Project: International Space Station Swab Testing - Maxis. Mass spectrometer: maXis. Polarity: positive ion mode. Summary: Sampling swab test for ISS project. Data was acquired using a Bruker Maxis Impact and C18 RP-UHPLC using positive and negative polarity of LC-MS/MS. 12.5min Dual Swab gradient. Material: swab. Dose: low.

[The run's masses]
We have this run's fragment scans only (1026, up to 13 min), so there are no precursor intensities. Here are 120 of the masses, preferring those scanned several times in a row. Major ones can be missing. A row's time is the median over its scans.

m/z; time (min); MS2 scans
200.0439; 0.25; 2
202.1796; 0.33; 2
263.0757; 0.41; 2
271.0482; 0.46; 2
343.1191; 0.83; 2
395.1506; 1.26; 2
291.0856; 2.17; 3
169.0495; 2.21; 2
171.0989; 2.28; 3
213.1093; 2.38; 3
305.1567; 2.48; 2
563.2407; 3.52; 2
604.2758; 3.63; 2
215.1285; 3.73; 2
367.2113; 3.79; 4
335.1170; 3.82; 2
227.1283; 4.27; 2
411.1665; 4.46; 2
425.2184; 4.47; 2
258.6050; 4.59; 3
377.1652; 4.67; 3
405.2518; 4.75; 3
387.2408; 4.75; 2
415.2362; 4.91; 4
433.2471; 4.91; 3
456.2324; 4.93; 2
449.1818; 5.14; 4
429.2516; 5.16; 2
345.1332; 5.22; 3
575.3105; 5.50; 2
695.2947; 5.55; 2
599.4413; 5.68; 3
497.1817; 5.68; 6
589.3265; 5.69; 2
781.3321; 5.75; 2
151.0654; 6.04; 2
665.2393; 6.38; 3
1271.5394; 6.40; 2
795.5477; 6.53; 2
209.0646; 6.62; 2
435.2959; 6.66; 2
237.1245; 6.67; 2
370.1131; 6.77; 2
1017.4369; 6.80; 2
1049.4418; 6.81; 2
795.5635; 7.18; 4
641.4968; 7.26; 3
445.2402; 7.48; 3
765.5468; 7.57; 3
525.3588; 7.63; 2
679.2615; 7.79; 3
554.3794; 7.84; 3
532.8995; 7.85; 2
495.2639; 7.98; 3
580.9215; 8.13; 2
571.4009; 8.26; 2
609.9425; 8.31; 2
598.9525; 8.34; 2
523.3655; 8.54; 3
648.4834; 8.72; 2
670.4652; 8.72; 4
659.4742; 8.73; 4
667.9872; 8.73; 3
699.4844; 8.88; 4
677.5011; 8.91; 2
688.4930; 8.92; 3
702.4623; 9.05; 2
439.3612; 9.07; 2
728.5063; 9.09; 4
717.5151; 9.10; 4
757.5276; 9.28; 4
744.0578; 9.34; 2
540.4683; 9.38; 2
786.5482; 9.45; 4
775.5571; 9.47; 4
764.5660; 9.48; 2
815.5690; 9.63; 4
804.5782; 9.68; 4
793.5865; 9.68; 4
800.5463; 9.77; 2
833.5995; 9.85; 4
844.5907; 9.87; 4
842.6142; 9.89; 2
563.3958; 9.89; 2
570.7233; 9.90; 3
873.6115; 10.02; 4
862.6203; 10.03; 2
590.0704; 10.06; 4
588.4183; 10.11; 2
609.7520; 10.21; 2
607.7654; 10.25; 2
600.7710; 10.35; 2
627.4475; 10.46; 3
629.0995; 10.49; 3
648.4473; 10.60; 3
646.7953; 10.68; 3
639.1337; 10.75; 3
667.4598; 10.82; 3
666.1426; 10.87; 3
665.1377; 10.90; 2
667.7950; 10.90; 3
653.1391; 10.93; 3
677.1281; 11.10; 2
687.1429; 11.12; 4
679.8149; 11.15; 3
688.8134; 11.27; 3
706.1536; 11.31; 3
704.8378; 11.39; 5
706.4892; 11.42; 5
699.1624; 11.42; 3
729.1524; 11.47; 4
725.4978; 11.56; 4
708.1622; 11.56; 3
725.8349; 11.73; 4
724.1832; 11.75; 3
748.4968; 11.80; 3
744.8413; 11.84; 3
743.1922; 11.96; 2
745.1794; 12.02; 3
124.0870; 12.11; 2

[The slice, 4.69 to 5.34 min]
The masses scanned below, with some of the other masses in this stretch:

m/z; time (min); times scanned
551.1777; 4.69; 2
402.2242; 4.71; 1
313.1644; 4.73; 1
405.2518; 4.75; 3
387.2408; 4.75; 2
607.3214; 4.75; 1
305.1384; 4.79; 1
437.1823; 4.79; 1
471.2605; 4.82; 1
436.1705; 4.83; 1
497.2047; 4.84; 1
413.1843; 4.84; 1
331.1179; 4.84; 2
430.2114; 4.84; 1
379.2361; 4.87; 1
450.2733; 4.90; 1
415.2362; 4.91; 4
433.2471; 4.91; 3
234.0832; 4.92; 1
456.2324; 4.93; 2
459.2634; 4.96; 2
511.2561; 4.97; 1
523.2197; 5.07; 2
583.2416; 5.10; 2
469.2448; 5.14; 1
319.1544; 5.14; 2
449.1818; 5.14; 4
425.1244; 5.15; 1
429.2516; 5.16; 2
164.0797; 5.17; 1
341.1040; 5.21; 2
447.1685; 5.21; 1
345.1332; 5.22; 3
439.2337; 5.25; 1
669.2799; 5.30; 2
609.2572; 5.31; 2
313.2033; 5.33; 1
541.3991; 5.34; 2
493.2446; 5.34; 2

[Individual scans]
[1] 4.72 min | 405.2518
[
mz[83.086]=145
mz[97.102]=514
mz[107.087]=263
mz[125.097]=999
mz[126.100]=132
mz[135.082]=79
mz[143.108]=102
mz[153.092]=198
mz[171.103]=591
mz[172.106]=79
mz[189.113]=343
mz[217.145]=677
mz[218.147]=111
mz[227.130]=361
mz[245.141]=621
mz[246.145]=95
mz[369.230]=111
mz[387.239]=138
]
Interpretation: Tentative composition C20H37O8+.
Annotated peaks: 83.086 C6H11+; 97.102 C7H13+; 107.087 C8H11+; 125.097 C8H13O+; 135.082 C9H11O+; 143.108 C8H15O2+; 153.092 C9H13O2+; 171.103 C9H15O3+; 189.113 C9H17O4+; 217.145 C11H21O4+; 227.130 C12H19O4+; 245.141 C12H21O5+; 369.230 C20H33O6+; 387.239 C20H35O7+

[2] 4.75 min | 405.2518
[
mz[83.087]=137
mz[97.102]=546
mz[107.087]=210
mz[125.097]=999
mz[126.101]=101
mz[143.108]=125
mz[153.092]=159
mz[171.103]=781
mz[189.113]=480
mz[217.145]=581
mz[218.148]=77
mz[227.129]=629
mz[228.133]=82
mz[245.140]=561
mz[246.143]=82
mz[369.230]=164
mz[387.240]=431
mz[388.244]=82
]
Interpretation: Tentative composition C20H37O8+.
Annotated peaks: 83.087 C6H11+; 97.102 C7H13+; 107.087 C8H11+; 125.097 C8H13O+; 143.108 C8H15O2+; 153.092 C9H13O2+; 171.103 C9H15O3+; 189.113 C9H17O4+; 217.145 C11H21O4+; 227.129 C12H19O4+; 245.140 C12H21O5+; 369.230 C20H33O6+; 387.240 C20H35O7+

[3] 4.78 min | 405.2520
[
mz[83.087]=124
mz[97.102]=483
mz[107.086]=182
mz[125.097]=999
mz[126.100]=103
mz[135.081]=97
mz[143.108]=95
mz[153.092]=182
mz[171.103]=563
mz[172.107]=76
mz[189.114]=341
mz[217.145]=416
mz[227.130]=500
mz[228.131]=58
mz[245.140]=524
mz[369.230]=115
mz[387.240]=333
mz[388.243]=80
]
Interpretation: Tentative composition C20H37O8+.
Annotated peaks: 83.087 C6H11+; 97.102 C7H13+; 107.086 C8H11+; 125.097 C8H13O+; 135.081 C9H11O+; 143.108 C8H15O2+; 153.092 C9H13O2+; 171.103 C9H15O3+; 189.114 C9H17O4+; 217.145 C11H21O4+; 227.130 C12H19O4+; 245.140 C12H21O5+; 369.230 C20H33O6+; 387.240 C20H35O7+

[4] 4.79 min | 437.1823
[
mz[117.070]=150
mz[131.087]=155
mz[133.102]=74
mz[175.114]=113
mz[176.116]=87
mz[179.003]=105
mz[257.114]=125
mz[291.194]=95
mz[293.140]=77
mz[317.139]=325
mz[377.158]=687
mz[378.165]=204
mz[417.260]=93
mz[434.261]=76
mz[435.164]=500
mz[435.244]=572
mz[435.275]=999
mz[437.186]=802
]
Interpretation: Tentative composition C20H30NaO9+. A better scan would help confirm this.

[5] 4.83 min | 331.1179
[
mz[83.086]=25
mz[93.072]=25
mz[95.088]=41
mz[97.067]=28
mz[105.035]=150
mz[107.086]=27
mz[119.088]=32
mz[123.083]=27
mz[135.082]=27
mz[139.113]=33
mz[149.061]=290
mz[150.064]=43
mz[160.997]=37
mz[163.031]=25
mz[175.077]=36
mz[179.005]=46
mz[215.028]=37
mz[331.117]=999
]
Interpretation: C18H19O6+; most likely C18H18O6 as [M+H]+. No structure assigned. A better scan would help confirm this.
Possible structures for C18H18O6 [M+H]+ (probability): 0.09 O=C(OCCOOCCOC(=O)c1ccccc1)c1ccccc1 (in silico); 0.03 O=C(OCCOCCOC(=O)c1ccccc1O)c1ccccc1 (in silico); 0.88 something else
Annotated peaks: 83.086 C6H11+; 93.072 C7H9+; 95.088 C7H11+; 97.067 C6H9O+; 105.035 C7H5O+; 107.086 C8H11+; 135.082 C9H11O+; 149.061 C9H9O2+; 175.077 C11H11O2+; 331.117 C18H19O6+ precursor

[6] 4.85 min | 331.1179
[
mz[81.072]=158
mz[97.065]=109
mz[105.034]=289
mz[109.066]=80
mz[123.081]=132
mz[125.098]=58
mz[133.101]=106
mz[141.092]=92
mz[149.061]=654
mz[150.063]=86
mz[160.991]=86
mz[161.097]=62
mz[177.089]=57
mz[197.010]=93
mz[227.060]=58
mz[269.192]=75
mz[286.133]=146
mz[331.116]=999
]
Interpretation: C18H19O6+; most likely C18H18O6 as [M+H]+. No structure assigned. A better scan would help confirm this.
Possible structures for C18H18O6 [M+H]+ (probability): 0.08 O=C(OCCOOCCOC(=O)c1ccccc1)c1ccccc1 (in silico); 0.03 O=C(OCCOCCOC(=O)c1ccccc1O)c1ccccc1 (in silico); 0.89 something else
Annotated peaks: 97.065 C6H9O+; 105.034 C7H5O+; 109.066 C7H9O+; 123.081 C8H11O+; 125.098 C8H13O+; 133.101 C10H13+; 141.092 C8H13O2+; 149.061 C9H9O2+; 161.097 C11H13O+; 197.010 C8H5O6+; 331.116 C18H19O6+ precursor

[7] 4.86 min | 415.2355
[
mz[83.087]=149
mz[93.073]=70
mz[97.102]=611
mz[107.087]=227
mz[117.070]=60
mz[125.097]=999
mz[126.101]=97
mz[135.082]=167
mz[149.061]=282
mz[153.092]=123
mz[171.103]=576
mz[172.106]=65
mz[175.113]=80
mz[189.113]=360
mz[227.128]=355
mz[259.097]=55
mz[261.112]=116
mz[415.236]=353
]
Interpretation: Tentative composition C21H35O8+.
Annotated peaks: 83.087 C6H11+; 97.102 C7H13+; 107.087 C8H11+; 117.070 C9H9+; 125.097 C8H13O+; 135.082 C9H11O+; 149.061 C9H9O2+; 153.092 C9H13O2+; 171.103 C9H15O3+; 175.113 C12H15O+; 189.113 C9H17O4+; 227.128 C12H19O4+; 415.236 C21H35O8+ precursor

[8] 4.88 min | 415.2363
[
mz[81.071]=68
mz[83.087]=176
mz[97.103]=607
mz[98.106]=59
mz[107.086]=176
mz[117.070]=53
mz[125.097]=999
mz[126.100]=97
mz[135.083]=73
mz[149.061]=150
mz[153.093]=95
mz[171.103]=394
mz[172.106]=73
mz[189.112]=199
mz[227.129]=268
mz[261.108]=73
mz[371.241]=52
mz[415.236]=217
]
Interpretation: Tentative composition C21H35O8+.
Annotated peaks: 81.071 C6H9+; 83.087 C6H11+; 97.103 C7H13+; 107.086 C8H11+; 117.070 C9H9+; 125.097 C8H13O+; 149.061 C9H9O2+; 153.093 C9H13O2+; 171.103 C9H15O3+; 189.112 C9H17O4+; 227.129 C12H19O4+; 371.241 C20H35O6+; 415.236 C21H35O8+ precursor

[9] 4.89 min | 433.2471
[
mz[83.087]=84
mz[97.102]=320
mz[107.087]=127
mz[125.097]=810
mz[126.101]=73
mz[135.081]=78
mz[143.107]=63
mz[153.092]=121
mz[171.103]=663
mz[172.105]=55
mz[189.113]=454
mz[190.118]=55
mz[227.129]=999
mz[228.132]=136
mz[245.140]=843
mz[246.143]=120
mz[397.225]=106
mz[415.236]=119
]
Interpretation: Tentative composition C21H37O9+.
Annotated peaks: 83.087 C6H11+; 97.102 C7H13+; 107.087 C8H11+; 125.097 C8H13O+; 135.081 C9H11O+; 143.107 C8H15O2+; 153.092 C9H13O2+; 171.103 C9H15O3+; 189.113 C9H17O4+; 227.129 C12H19O4+; 245.140 C12H21O5+; 397.225 C21H33O7+; 415.236 C21H35O8+

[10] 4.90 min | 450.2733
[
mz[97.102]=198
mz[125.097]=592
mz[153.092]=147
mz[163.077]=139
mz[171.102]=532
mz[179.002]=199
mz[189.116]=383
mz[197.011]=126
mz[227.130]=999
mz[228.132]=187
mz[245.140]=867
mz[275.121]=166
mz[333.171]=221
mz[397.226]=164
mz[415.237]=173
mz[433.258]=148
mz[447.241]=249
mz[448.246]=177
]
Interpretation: Tentative composition C21H40NO9+. Another ion of the same compound would help confirm this.
Annotated peaks: 97.102 C7H13+; 125.097 C8H13O+; 153.092 C9H13O2+; 163.077 C10H11O2+; 171.102 C9H15O3+; 227.130 C12H19O4+; 245.140 C12H21O5+; 333.171 C19H25O5+; 397.226 C21H33O7+; 415.237 C21H35O8+

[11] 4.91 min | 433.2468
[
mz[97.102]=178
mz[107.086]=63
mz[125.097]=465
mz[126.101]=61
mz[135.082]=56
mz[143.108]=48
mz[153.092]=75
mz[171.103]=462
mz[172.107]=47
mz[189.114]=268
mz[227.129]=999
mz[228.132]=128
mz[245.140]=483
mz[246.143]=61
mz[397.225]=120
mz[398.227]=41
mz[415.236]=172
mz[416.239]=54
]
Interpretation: Tentative composition C21H37O9+.
Annotated peaks: 97.102 C7H13+; 107.086 C8H11+; 125.097 C8H13O+; 135.082 C9H11O+; 143.108 C8H15O2+; 153.092 C9H13O2+; 171.103 C9H15O3+; 189.114 C9H17O4+; 227.129 C12H19O4+; 245.140 C12H21O5+; 397.225 C21H33O7+; 415.236 C21H35O8+

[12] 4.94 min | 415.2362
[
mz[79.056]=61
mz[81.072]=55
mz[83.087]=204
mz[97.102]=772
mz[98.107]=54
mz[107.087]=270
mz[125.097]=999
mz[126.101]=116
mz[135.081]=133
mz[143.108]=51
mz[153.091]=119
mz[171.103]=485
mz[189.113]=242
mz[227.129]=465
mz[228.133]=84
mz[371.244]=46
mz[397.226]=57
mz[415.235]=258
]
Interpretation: Tentative composition C21H35O8+.
Annotated peaks: 79.056 C6H7+; 81.072 C6H9+; 83.087 C6H11+; 97.102 C7H13+; 107.087 C8H11+; 125.097 C8H13O+; 135.081 C9H11O+; 143.108 C8H15O2+; 153.091 C9H13O2+; 171.103 C9H15O3+; 189.113 C9H17O4+; 227.129 C12H19O4+; 371.244 C20H35O6+; 397.226 C21H33O7+; 415.235 C21H35O8+ precursor

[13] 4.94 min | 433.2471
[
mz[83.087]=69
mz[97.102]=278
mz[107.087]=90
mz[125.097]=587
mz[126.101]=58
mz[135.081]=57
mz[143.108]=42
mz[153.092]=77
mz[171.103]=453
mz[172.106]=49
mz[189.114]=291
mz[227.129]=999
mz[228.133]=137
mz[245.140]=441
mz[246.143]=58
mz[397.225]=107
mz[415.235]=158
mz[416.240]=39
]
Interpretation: Tentative composition C21H37O9+.
Annotated peaks: 83.087 C6H11+; 97.102 C7H13+; 107.087 C8H11+; 125.097 C8H13O+; 135.081 C9H11O+; 143.108 C8H15O2+; 153.092 C9H13O2+; 171.103 C9H15O3+; 189.114 C9H17O4+; 227.129 C12H19O4+; 245.140 C12H21O5+; 397.225 C21H33O7+; 415.235 C21H35O8+

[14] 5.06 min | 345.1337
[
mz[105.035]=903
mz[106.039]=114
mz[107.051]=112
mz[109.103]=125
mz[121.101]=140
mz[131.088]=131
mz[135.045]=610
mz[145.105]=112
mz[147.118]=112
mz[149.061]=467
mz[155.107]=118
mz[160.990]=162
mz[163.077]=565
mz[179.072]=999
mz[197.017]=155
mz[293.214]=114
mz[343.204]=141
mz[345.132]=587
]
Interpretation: Tentative composition C19H21O6+.
Possible structures for C19H20O6 [M+H]+ (probability): 0.14 2-benzoyloxyethyl 3,5-dimethoxy-4-methylbenzoate, COc1cc(C(=O)OCCOC(=O)c2ccccc2)cc(OC)c1C; 0.03 COC(=O)c1ccc(COC(=O)c2cc(OC)c(C)c(OC)c2)cc1; 0.03 2',4',6'-Trimethoxy-3,4-methylenedioxydihydrochalcone, COc1cc(OC)c(C(=O)CCc2ccc3c(c2)OCO3)c(OC)c1; 0.80 something else
Annotated peaks: 105.035 C7H5O+; 107.051 C7H7O+; 109.103 C8H13+; 121.101 C9H13+; 135.045 C8H7O2+; 147.118 C11H15+; 149.061 C9H9O2+; 155.107 C9H15O2+; 163.077 C10H11O2+; 179.072 C10H11O3+; 345.132 C19H21O6+ precursor

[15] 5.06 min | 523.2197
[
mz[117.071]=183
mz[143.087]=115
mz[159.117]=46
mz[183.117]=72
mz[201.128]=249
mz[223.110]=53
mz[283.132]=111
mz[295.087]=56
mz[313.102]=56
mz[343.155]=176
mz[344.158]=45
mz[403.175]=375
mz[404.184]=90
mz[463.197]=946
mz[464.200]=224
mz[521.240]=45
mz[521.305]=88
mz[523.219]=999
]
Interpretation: C24H36NaO11+; most likely C24H36O11 as [M+Na]+. No structure assigned. A better scan would help confirm this.
Annotated peaks: 117.071 C9H9+; 143.087 C11H11+; 183.117 C14H15+; 201.128 C14H17O+; 343.155 C18H24NaO5+; 523.219 C24H36NaO11+ precursor

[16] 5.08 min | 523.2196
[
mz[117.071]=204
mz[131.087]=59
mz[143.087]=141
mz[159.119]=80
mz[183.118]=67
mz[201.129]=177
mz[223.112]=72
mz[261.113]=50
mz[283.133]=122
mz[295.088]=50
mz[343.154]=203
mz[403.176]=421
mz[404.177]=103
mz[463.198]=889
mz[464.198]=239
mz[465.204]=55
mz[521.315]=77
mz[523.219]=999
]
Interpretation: C24H36NaO11+; most likely C24H36O11 as [M+Na]+. No structure assigned. A better scan would help confirm this.
Annotated peaks: 117.071 C9H9+; 131.087 C10H11+; 143.087 C11H11+; 159.119 C12H15+; 183.118 C14H15+; 201.129 C14H17O+; 343.154 C18H24NaO5+; 523.219 C24H36NaO11+ precursor

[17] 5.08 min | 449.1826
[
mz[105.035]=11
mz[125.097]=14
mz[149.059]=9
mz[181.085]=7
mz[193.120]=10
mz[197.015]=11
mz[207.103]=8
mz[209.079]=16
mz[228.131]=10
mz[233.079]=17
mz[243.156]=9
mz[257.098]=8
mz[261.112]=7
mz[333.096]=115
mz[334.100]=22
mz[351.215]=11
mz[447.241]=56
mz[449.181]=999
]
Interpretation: Tentative composition C21H30NaO9+. A better scan would help confirm this.
Annotated peaks: 105.035 C7H5O+; 125.097 C8H13O+; 193.120 C10H18NaO2+; 207.103 C12H15O3+; 209.079 C9H14NaO4+; 243.156 C11H24NaO4+; 257.098 C10H18NaO6+; 333.096 C15H18NaO7+; 449.181 C21H30NaO9+ precursor

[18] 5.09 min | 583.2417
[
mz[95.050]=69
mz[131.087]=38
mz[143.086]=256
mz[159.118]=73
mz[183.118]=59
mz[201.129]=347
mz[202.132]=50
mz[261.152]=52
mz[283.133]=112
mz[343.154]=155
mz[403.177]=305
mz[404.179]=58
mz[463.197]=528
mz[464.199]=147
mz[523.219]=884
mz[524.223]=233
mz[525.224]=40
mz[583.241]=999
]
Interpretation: Tentative composition C26H40NaO13+. A better scan would help confirm this.
Annotated peaks: 95.050 C6H7O+; 131.087 C10H11+; 143.086 C11H11+; 159.118 C12H15+; 183.118 C14H15+; 201.129 C14H17O+; 261.152 C16H21O3+; 343.154 C18H24NaO5+; 403.177 C20H28NaO7+; 583.241 C26H40NaO13+ precursor

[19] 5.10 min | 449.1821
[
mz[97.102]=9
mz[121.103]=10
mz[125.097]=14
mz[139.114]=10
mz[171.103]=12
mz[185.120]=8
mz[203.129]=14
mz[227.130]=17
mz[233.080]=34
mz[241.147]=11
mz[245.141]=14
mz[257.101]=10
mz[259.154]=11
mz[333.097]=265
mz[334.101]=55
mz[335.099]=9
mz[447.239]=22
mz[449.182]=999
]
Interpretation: Tentative composition C21H30NaO9+. A better scan would help confirm this.
Annotated peaks: 125.097 C8H13O+; 171.103 C9H15O3+; 203.129 C10H19O4+; 227.130 C12H19O4+; 241.147 C13H21O4+; 245.141 C12H21O5+; 333.097 C15H18NaO7+; 449.182 C21H30NaO9+ precursor

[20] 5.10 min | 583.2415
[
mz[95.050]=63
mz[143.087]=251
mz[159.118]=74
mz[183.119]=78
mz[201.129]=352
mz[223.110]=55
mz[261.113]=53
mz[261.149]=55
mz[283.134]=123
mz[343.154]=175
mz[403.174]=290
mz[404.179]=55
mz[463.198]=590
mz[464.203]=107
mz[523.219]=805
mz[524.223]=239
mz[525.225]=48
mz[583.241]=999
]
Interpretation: Tentative composition C26H40NaO13+. A better scan would help confirm this.
Annotated peaks: 95.050 C6H7O+; 143.087 C11H11+; 159.118 C12H15+; 183.119 C14H15+; 201.129 C14H17O+; 343.154 C18H24NaO5+; 403.174 C20H28NaO7+; 583.241 C26H40NaO13+ precursor

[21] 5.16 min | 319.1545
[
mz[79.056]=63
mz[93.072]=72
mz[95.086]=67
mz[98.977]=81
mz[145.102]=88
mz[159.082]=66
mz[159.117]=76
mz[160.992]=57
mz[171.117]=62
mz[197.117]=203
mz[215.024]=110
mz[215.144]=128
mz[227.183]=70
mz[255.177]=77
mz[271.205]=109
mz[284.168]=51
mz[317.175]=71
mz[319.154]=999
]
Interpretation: Tentative composition C18H23O5+.
Possible structures for C18H22O5 [M+H]+ (probability): 0.07 CC1CC(=O)C2CC(=O)C3CC4OC(=O)C(C)C4C3C2(C)C1=O; 0.07 CC(=O)OC1C2C(CC(C)C3C=CC(=O)C31C)OC(=O)C21CC1; 0.86 something else
Annotated peaks: 79.056 C6H7+; 93.072 C7H9+; 95.086 C7H11+; 145.102 C11H13+; 159.082 C11H11O+; 159.117 C12H15+; 171.117 C13H15+; 197.117 C11H17O3+; 215.144 C15H19O+; 319.154 C18H23O5+ precursor

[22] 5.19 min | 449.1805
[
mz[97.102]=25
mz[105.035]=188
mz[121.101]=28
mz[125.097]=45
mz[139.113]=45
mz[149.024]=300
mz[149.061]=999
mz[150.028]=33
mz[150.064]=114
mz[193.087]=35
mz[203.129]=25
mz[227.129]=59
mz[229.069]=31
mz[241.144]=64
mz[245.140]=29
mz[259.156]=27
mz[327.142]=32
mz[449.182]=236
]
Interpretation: Tentative composition C21H30NaO9+. A better scan would help confirm this.
Annotated peaks: 105.035 C7H5O+; 125.097 C8H13O+; 139.113 C9H15O+; 149.024 C8H5O3+; 149.061 C9H9O2+; 227.129 C12H19O4+; 449.182 C21H30NaO9+ precursor

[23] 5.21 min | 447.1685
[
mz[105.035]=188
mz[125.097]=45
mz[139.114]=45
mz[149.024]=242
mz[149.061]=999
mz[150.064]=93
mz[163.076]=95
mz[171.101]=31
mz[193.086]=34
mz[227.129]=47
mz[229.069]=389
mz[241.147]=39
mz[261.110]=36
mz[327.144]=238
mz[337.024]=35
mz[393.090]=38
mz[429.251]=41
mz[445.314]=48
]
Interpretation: Tentative composition C23H27O9+. Another ion of the same compound would help confirm this.
Annotated peaks: 105.035 C7H5O+; 125.097 C8H13O+; 139.114 C9H15O+; 149.024 C8H5O3+; 149.061 C9H9O2+; 163.076 C10H11O2+; 227.129 C12H19O4+; 229.069 C10H13O6+; 327.144 C16H23O7+

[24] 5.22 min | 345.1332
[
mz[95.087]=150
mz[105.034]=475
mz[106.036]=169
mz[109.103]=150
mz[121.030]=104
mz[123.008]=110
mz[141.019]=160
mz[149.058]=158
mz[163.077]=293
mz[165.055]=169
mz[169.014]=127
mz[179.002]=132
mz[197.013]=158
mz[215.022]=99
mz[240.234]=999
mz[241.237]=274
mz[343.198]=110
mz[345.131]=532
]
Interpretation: Tentative composition C19H21O6+. A better scan would help confirm this.
Annotated peaks: 95.087 C7H11+; 105.034 C7H5O+; 109.103 C8H13+; 121.030 C7H5O2+; 141.019 C6H5O4+; 149.058 C9H9O2+; 163.077 C10H11O2+; 165.055 C9H9O3+; 169.014 C7H5O5+; 345.131 C19H21O6+ precursor

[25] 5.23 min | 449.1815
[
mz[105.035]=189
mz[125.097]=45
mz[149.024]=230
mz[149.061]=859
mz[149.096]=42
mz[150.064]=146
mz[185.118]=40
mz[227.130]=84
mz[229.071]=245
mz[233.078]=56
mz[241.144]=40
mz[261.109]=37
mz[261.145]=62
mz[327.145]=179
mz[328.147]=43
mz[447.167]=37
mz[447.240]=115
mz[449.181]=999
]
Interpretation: Tentative composition C21H30NaO9+.
Annotated peaks: 105.035 C7H5O+; 125.097 C8H13O+; 149.024 C8H5O3+; 149.061 C9H9O2+; 227.130 C12H19O4+; 233.078 C11H14NaO4+; 261.109 C13H18NaO4+; 261.145 C14H22NaO3+; 449.181 C21H30NaO9+ precursor

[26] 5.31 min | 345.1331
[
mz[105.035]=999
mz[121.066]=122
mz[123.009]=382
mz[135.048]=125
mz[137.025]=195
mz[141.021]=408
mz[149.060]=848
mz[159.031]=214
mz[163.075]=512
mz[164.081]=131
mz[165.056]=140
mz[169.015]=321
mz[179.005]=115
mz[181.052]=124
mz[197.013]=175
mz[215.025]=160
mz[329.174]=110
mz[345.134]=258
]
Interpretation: Tentative composition C19H21O6+. A better scan would help confirm this.
Annotated peaks: 105.035 C7H5O+; 121.066 C8H9O+; 137.025 C7H5O3+; 149.060 C9H9O2+; 159.031 C6H7O5+; 163.075 C10H11O2+; 165.056 C9H9O3+; 169.015 C7H5O5+; 181.052 C9H9O4+; 345.134 C19H21O6+ precursor

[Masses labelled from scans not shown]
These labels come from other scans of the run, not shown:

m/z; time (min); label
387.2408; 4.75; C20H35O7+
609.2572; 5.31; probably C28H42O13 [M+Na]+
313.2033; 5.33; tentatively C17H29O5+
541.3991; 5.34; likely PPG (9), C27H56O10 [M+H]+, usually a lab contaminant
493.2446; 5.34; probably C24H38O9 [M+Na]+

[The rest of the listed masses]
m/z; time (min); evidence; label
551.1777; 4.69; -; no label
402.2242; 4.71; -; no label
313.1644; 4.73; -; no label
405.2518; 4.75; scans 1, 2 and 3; tentatively C20H37O8+
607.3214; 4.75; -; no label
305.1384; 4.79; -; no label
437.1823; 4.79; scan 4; tentatively C20H30NaO9+
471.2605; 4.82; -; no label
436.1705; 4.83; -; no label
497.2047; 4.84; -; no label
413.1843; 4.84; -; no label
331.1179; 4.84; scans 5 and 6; probably C18H18O6 [M+H]+
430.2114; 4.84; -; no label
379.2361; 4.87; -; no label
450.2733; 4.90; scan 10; tentatively C21H40NO9+
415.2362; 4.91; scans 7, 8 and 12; tentatively C21H35O8+
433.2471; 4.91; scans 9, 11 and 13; tentatively C21H37O9+
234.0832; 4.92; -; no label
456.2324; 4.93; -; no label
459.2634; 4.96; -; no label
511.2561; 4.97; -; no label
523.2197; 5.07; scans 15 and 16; probably C24H36O11 [M+Na]+
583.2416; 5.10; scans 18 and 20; tentatively C26H40NaO13+
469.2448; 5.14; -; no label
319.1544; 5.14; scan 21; tentatively C18H23O5+
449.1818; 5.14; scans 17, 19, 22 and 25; tentatively C21H30NaO9+
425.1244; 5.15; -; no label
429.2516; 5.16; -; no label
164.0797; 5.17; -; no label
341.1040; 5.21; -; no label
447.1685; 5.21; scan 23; tentatively C23H27O9+
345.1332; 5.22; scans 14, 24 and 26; tentatively C19H21O6+
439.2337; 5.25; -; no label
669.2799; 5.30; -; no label